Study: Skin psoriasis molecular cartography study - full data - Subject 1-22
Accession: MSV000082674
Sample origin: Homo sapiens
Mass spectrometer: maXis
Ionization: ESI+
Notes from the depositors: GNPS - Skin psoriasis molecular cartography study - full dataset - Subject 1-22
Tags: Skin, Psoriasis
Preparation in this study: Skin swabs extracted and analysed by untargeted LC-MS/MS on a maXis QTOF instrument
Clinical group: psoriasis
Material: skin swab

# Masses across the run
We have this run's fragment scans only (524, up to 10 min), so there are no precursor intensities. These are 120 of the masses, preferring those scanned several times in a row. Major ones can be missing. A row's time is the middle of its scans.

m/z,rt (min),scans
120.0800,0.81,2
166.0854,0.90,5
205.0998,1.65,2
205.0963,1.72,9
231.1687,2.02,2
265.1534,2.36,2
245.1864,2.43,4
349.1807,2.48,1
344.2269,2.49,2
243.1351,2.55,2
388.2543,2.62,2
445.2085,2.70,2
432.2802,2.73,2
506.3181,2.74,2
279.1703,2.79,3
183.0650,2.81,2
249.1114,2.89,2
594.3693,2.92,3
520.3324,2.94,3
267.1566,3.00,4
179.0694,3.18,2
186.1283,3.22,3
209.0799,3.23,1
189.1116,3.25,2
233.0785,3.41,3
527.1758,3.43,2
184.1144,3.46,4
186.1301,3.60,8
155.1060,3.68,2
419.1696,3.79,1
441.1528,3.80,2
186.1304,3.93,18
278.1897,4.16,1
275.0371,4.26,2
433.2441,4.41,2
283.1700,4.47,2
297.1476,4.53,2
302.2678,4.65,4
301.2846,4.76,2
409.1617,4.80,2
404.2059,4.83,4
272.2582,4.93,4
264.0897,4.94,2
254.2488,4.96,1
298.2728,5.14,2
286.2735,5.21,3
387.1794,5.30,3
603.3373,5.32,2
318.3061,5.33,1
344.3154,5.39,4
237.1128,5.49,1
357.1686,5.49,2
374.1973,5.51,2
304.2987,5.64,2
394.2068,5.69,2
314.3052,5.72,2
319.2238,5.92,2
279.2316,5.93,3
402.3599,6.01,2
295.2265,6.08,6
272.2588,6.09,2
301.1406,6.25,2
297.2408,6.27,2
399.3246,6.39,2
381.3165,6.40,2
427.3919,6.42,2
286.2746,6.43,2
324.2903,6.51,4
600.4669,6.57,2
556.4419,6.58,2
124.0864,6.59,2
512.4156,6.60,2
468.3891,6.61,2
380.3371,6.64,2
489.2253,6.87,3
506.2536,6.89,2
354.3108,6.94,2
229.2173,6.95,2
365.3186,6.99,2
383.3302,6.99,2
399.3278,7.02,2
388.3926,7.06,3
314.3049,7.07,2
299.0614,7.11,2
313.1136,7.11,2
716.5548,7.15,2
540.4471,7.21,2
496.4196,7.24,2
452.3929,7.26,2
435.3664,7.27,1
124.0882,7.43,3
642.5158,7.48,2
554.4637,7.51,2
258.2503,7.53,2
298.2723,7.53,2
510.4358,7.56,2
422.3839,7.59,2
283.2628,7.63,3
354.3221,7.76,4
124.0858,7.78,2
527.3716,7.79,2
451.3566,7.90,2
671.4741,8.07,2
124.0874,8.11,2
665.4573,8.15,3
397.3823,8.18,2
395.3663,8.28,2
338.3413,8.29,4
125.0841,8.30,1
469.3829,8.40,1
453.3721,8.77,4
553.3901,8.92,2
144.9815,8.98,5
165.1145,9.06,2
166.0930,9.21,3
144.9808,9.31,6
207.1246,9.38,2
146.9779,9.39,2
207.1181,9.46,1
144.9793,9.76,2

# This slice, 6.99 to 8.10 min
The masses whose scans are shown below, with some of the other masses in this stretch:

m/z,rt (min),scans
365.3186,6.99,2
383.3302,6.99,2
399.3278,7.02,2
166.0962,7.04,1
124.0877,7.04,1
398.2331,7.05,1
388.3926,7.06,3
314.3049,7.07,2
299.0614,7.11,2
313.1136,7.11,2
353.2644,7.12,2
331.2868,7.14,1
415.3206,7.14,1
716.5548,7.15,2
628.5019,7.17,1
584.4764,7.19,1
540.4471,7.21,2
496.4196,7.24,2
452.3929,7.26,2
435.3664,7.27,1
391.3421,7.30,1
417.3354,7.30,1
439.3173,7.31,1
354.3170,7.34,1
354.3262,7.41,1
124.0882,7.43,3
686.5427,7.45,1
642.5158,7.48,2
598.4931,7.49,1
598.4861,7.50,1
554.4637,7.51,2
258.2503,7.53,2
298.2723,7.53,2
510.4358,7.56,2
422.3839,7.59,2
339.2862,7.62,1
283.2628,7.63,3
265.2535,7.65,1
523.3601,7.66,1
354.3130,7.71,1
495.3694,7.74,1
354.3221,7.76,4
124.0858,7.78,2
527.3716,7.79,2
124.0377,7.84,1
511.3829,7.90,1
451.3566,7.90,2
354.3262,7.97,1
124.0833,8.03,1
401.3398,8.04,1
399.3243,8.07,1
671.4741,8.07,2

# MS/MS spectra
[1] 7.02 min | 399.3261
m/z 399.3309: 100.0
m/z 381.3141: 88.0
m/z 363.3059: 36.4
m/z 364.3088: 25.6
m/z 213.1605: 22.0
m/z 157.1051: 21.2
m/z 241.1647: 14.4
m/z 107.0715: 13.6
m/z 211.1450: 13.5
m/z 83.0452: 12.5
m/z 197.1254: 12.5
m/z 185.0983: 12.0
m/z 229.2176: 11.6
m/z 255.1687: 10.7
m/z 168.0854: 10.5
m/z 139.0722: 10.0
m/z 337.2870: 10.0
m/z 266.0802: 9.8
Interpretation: Neutral losses: H2O to 381.3141, 2 H2O to 363.3059. Candidate ion formulas, none certain: C27H43O2+, score 0.94. Assuming C27H43O2+: peaks explained: 381.3141 C27H41O+, 363.3059 C27H39+, 337.2870 C25H37+, 229.2176 C14H29O2+. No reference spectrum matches.

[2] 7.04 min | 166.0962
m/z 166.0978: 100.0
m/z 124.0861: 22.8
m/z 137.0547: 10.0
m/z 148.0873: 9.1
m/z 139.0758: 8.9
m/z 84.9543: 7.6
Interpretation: Tentative composition C8H12N3O+. A better scan would help confirm this. Confidence 0.54.
Fragment ions:
124.0861 C6H10N3+ (C2H2O lost)
148.0873 C8H10N3+ (H2O lost)
166.0978 C8H12N3O+ precursor

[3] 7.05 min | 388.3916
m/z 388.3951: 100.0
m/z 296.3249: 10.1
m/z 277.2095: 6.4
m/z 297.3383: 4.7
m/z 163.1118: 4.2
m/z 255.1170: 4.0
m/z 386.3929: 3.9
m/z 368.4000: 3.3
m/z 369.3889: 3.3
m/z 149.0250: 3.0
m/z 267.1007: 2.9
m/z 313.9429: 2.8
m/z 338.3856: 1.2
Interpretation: Tentative composition C27H50N+.

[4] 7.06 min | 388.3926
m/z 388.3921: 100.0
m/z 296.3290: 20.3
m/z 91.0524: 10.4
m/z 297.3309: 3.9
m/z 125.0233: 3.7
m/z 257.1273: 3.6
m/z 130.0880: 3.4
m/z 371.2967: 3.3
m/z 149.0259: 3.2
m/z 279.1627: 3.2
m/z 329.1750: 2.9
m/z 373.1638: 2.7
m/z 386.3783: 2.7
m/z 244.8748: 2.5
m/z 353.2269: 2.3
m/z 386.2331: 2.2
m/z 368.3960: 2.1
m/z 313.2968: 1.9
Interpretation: N-Benzyldimethylstearyl ammonium, CCCCCCCCCCCCCCCCCC[N+](C)(C)Cc1ccccc1 or a close isomer (C27H50N, [M]+).

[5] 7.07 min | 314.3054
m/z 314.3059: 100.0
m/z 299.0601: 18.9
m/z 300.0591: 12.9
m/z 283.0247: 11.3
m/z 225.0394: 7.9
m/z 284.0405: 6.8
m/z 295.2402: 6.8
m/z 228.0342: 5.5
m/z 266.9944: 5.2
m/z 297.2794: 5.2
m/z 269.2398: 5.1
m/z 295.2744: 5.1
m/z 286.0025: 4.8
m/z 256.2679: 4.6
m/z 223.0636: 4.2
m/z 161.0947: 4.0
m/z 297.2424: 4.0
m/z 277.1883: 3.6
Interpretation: Tentative composition C19H40NO2+.

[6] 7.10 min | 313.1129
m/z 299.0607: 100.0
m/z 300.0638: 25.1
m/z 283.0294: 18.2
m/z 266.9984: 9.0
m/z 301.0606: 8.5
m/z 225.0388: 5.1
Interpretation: Likely siloxane background ion. Confidence 0.95.

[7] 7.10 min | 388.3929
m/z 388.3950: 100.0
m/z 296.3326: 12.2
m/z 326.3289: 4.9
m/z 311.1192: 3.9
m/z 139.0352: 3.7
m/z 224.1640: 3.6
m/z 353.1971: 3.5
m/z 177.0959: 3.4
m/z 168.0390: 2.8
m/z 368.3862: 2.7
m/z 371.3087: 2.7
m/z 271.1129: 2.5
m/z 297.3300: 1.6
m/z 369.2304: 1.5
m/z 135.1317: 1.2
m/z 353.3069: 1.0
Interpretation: [M]+ of C27H50N; probably N-Benzyldimethylstearyl ammonium, CCCCCCCCCCCCCCCCCC[N+](C)(C)Cc1ccccc1 or a near isomer.

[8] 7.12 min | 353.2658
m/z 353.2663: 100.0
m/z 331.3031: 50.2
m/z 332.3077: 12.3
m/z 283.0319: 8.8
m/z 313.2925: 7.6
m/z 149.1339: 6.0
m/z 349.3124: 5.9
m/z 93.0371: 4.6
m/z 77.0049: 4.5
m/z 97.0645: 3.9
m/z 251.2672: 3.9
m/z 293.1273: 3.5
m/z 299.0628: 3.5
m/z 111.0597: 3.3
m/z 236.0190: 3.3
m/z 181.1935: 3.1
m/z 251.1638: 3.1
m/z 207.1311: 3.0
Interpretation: Ion formula C19H38NaO4+; adduct and structure open. Another ion of the same compound would help confirm this.

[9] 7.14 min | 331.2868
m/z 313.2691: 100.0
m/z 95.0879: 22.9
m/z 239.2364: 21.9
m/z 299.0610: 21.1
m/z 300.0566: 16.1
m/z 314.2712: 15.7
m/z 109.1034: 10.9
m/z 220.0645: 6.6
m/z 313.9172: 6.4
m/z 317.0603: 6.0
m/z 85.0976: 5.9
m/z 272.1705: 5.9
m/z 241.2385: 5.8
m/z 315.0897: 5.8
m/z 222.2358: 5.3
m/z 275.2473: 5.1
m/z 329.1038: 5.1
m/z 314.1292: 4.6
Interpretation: Ion formula C19H39O4+; adduct and structure open. A better scan would help confirm this. Much of the strong signal is not assigned to this ion.

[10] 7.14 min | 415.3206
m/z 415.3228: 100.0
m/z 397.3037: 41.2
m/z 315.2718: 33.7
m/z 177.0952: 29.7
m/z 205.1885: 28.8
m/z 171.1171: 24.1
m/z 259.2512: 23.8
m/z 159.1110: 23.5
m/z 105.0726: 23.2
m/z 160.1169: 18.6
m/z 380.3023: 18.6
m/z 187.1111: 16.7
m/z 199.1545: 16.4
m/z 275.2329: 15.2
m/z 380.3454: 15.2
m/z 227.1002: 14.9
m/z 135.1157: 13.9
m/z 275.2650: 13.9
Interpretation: Tentative composition C27H43O3+. Much of the strong signal is not assigned to this ion.

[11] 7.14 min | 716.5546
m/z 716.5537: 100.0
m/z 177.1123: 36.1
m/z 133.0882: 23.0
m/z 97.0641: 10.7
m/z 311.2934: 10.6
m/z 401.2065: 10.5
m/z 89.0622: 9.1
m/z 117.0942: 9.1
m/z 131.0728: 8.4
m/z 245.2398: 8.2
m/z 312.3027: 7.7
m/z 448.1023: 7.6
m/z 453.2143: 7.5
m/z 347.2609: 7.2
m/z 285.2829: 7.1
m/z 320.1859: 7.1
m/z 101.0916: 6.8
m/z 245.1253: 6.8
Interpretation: Tentative composition C36H78NO12+. A better scan would help confirm this. Confidence 0.74.
Fragment ions:
97.0641 C6H9O+
177.1123 C8H17O4+
311.2934 C20H39O2+
320.1859 C18H26NO4+
347.2609 C25H33N+•
716.5537 C36H78NO12+ precursor

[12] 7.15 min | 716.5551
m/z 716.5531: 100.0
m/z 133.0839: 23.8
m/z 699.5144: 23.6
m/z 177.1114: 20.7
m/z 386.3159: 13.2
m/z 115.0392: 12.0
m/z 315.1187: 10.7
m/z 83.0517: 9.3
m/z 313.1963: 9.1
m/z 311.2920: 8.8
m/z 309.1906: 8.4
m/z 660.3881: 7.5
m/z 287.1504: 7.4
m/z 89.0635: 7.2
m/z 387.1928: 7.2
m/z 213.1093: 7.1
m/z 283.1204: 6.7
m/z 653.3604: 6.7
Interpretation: Tentative composition C36H78NO12+. A better scan would help confirm this.

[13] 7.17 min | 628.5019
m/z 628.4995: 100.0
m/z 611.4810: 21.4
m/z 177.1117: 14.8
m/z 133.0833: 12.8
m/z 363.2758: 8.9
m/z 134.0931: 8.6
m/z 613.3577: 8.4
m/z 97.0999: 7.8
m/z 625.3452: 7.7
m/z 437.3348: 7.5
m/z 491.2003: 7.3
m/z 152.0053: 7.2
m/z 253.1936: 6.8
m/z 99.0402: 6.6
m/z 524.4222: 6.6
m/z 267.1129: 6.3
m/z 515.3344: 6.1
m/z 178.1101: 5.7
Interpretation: Ion formula C32H70NO10+; adduct and structure open. A better scan would help confirm this.

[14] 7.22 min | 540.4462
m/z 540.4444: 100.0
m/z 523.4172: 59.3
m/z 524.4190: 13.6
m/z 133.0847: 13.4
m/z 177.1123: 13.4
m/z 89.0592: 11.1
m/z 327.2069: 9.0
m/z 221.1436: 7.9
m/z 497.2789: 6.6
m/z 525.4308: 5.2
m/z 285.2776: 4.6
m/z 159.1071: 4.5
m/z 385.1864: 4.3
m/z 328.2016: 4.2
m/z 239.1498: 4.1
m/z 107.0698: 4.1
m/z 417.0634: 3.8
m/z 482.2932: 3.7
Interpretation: C28H62NO8+; most likely C28H58O8 as [M+NH4]+. No structure assigned. A better scan would help confirm this. Confidence 0.70.
Chance of each structure for C28H58O8 [M+NH4]+:
CCCCCCCCCCCCCCOCCOCCOCCOCCOCCOCCOCCO: 0.24
not listed: 0.76
Fragment ions:
107.0698 C4H11O3+
239.1498 C10H23O6+
285.2776 C18H37O2+
523.4172 C28H59O8+ (NH3 lost)
540.4444 C28H62NO8+ precursor

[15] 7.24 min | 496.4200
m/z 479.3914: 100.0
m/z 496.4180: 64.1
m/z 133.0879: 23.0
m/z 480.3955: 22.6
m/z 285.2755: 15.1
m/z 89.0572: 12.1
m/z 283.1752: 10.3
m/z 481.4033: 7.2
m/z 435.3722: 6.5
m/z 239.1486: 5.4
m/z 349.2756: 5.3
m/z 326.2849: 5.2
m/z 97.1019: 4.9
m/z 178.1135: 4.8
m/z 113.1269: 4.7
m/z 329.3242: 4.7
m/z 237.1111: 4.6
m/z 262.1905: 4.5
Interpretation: Ion formula C26H58NO7+; adduct and structure open. Confidence 0.97.
Fragment ions:
97.1019 C7H13+
239.1486 C10H23O6+
283.1752 C12H27O7+
479.3914 C26H55O7+ (NH3 lost)
496.4180 C26H58NO7+ precursor

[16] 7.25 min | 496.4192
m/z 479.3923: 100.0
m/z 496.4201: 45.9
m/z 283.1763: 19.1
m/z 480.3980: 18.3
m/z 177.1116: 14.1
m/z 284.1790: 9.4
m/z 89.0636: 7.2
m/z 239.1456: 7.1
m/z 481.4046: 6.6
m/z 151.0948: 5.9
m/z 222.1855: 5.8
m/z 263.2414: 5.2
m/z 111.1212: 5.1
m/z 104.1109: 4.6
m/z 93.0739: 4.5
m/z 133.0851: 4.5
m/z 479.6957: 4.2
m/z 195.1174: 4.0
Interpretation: [M+NH4]+ of C26H54O7; a weak lead is 3,6,9,12,15,18-Hexaoxadotriacontan-1-ol, CCCCCCCCCCCCCCOCCOCCOCCOCCOCCOCCO or something close to it. Confidence 0.64. Likely class: Organooxygen compounds.
Fragment ions:
222.1855 C14H24NO+
283.1763 C12H27O7+
479.3923 C26H55O7+ (NH3 lost)
496.4201 C26H58NO7+ precursor

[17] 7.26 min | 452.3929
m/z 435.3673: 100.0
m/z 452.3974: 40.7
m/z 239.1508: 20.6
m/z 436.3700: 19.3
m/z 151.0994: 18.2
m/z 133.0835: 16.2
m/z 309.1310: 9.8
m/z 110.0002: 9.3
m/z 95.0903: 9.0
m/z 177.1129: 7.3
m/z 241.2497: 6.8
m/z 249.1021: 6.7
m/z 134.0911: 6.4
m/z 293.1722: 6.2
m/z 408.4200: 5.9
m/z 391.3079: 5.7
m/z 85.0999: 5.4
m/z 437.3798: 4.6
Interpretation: Tentative composition C24H54NO6+. Another ion of the same compound would help confirm this. Confidence 0.66.
Fragment ions:
85.0999 C6H13+
151.0994 C9H13NO+•
435.3673 C24H51O6+ (NH3 lost)
452.3974 C24H54NO6+ precursor

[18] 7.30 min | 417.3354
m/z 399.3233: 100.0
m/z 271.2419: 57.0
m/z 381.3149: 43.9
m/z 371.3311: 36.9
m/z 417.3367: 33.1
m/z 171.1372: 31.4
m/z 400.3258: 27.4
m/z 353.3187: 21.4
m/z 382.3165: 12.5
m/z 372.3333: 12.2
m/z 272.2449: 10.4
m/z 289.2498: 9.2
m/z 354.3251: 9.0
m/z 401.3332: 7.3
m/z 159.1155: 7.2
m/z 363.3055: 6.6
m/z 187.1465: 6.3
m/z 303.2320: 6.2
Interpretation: Ion formula C27H45O3+; adduct and structure open. Confidence 0.99.
Fragment ions:
159.1155 C12H15+
171.1372 C10H19O2+
187.1465 C14H19+
271.2419 C20H31+
303.2320 C20H31O2+
353.3187 C26H41+ (CH2O2 + H2O lost)
363.3055 C27H39+ (3 H2O lost)
371.3311 C26H43O+ (CH2O2 lost)
381.3149 C27H41O+ (2 H2O lost)
399.3233 C27H43O2+ (H2O lost)
417.3367 C27H45O3+ precursor

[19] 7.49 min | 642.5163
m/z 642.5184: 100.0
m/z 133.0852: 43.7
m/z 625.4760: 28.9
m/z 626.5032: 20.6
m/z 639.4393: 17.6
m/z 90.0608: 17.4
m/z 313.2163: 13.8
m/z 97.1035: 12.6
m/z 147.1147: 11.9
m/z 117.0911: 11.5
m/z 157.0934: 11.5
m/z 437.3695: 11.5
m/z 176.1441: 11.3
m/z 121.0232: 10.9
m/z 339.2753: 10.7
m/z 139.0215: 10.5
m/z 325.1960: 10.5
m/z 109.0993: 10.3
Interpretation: Tentative composition C33H72NO10+. A better scan would help confirm this.

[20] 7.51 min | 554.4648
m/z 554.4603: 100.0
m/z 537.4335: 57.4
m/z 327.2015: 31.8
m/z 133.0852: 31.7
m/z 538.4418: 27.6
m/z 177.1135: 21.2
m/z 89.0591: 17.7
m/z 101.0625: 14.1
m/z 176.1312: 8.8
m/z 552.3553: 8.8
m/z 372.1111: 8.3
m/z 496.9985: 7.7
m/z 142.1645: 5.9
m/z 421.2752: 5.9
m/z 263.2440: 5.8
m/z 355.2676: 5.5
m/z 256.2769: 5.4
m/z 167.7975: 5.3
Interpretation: Tentative composition C29H64NO8+. Another ion of the same compound would help confirm this. Confidence 0.74.
Fragment ions:
327.2015 C14H31O8+
537.4335 C29H61O8+ (NH3 lost)
554.4603 C29H64NO8+ precursor

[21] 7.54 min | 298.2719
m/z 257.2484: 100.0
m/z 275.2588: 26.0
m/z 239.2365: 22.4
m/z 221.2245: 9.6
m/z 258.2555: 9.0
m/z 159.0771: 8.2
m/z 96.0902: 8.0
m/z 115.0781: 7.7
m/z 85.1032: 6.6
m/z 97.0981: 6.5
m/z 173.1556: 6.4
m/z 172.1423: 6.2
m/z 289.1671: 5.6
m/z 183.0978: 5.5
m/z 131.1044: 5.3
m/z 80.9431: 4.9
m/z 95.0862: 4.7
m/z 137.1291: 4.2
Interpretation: Ion formula C18H36NO2+; adduct and structure open. A better scan would help confirm this. Confidence 0.94.
Fragment ions:
95.0862 C7H11+
221.2245 C16H29+ (C2H7NO2 lost)
239.2365 C16H31O+ (C2H5NO lost)
257.2484 C16H33O2+ (C2H3N lost)

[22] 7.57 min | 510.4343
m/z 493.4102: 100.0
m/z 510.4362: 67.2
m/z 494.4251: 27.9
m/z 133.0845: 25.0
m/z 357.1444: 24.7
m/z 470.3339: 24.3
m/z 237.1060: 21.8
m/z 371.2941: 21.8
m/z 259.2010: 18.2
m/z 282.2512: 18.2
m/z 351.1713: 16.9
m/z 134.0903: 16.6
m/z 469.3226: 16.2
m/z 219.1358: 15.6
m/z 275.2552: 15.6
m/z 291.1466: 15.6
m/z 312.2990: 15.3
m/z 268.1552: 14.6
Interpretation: Ion formula C27H60NO7+; adduct and structure open. A better scan would help confirm this.

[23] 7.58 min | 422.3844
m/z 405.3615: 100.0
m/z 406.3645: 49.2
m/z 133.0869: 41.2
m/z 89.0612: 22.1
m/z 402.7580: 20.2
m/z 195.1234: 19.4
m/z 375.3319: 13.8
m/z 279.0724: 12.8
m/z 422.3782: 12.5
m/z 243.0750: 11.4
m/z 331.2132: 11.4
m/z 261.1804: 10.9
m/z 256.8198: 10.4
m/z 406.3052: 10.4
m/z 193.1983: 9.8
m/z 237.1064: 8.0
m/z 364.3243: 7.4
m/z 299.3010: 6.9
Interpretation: Tentative composition C23H52NO5+. A better scan would help confirm this.

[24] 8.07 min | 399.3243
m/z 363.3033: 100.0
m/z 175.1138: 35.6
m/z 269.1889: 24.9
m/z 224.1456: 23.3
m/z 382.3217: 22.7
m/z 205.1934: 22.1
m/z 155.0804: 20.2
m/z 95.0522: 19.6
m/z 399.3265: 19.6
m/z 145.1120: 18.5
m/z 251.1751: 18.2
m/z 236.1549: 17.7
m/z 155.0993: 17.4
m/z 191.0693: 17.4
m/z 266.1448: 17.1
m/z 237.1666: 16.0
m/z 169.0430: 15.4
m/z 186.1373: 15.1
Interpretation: Tentative composition C27H43O2+. Much of the strong signal is not assigned to this ion.

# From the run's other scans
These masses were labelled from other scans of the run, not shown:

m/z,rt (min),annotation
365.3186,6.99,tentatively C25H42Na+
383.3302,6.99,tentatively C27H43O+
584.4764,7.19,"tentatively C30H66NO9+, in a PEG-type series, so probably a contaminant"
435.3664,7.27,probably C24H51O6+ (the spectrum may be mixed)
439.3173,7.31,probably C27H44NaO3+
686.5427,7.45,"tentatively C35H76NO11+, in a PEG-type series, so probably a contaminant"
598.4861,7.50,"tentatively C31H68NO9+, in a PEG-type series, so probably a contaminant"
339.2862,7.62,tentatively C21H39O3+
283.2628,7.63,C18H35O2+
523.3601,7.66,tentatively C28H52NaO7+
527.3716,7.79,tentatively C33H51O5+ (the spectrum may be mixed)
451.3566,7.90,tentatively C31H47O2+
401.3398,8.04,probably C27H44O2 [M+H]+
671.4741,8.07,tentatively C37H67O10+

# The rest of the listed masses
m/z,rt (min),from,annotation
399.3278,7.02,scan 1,unassigned
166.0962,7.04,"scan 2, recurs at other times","tentatively C8H12N3O+ (perhaps background, or a peak's tail)"
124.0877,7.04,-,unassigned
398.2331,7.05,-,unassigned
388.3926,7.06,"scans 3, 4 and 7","likely N-Benzyldimethylstearyl ammonium or an isomer, C27H50N [M]+, usually a lab contaminant"
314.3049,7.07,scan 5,tentatively C19H40NO2+
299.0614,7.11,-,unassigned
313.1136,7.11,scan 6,probably a siloxane background ion
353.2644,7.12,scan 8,probably C19H38NaO4+
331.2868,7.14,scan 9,probably C19H39O4+ (the spectrum may be mixed)
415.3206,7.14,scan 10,tentatively C27H43O3+ (the spectrum may be mixed)
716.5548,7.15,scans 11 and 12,tentatively C36H78NO12+
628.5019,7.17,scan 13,"probably C32H70NO10+, in a PEG-type series, so probably a contaminant"
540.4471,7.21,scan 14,"probably C28H58O8 [M+NH4]+, in a PEG-type series, so probably a contaminant"
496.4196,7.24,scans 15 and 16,"tentatively 3,6,9,12,15,18-Hexaoxadotriacontan-1-ol or an isomer, C26H54O7 [M+NH4]+, usually a lab contaminant"
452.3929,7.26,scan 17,"tentatively C24H54NO6+, in a PEG-type series, so probably a contaminant"
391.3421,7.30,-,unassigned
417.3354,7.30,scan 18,C27H45O3+
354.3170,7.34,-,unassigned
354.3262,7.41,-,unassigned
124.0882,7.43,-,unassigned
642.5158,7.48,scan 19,"tentatively C33H72NO10+, in a PEG-type series, so probably a contaminant"
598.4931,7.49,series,"probably a PEG-type polymer or detergent, one of a series 44.026 Da apart in neutral mass"
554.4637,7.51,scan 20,"tentatively C29H64NO8+, in a PEG-type series, so probably a contaminant"
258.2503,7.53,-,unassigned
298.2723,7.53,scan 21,probably C18H36NO2+
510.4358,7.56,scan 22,"probably C27H60NO7+, in a PEG-type series, so probably a contaminant"
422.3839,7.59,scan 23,tentatively C23H52NO5+
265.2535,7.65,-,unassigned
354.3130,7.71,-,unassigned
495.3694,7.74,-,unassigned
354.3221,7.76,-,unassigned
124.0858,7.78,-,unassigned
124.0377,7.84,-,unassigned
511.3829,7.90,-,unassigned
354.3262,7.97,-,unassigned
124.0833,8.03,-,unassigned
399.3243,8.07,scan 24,tentatively C27H43O2+ (the spectrum may be mixed)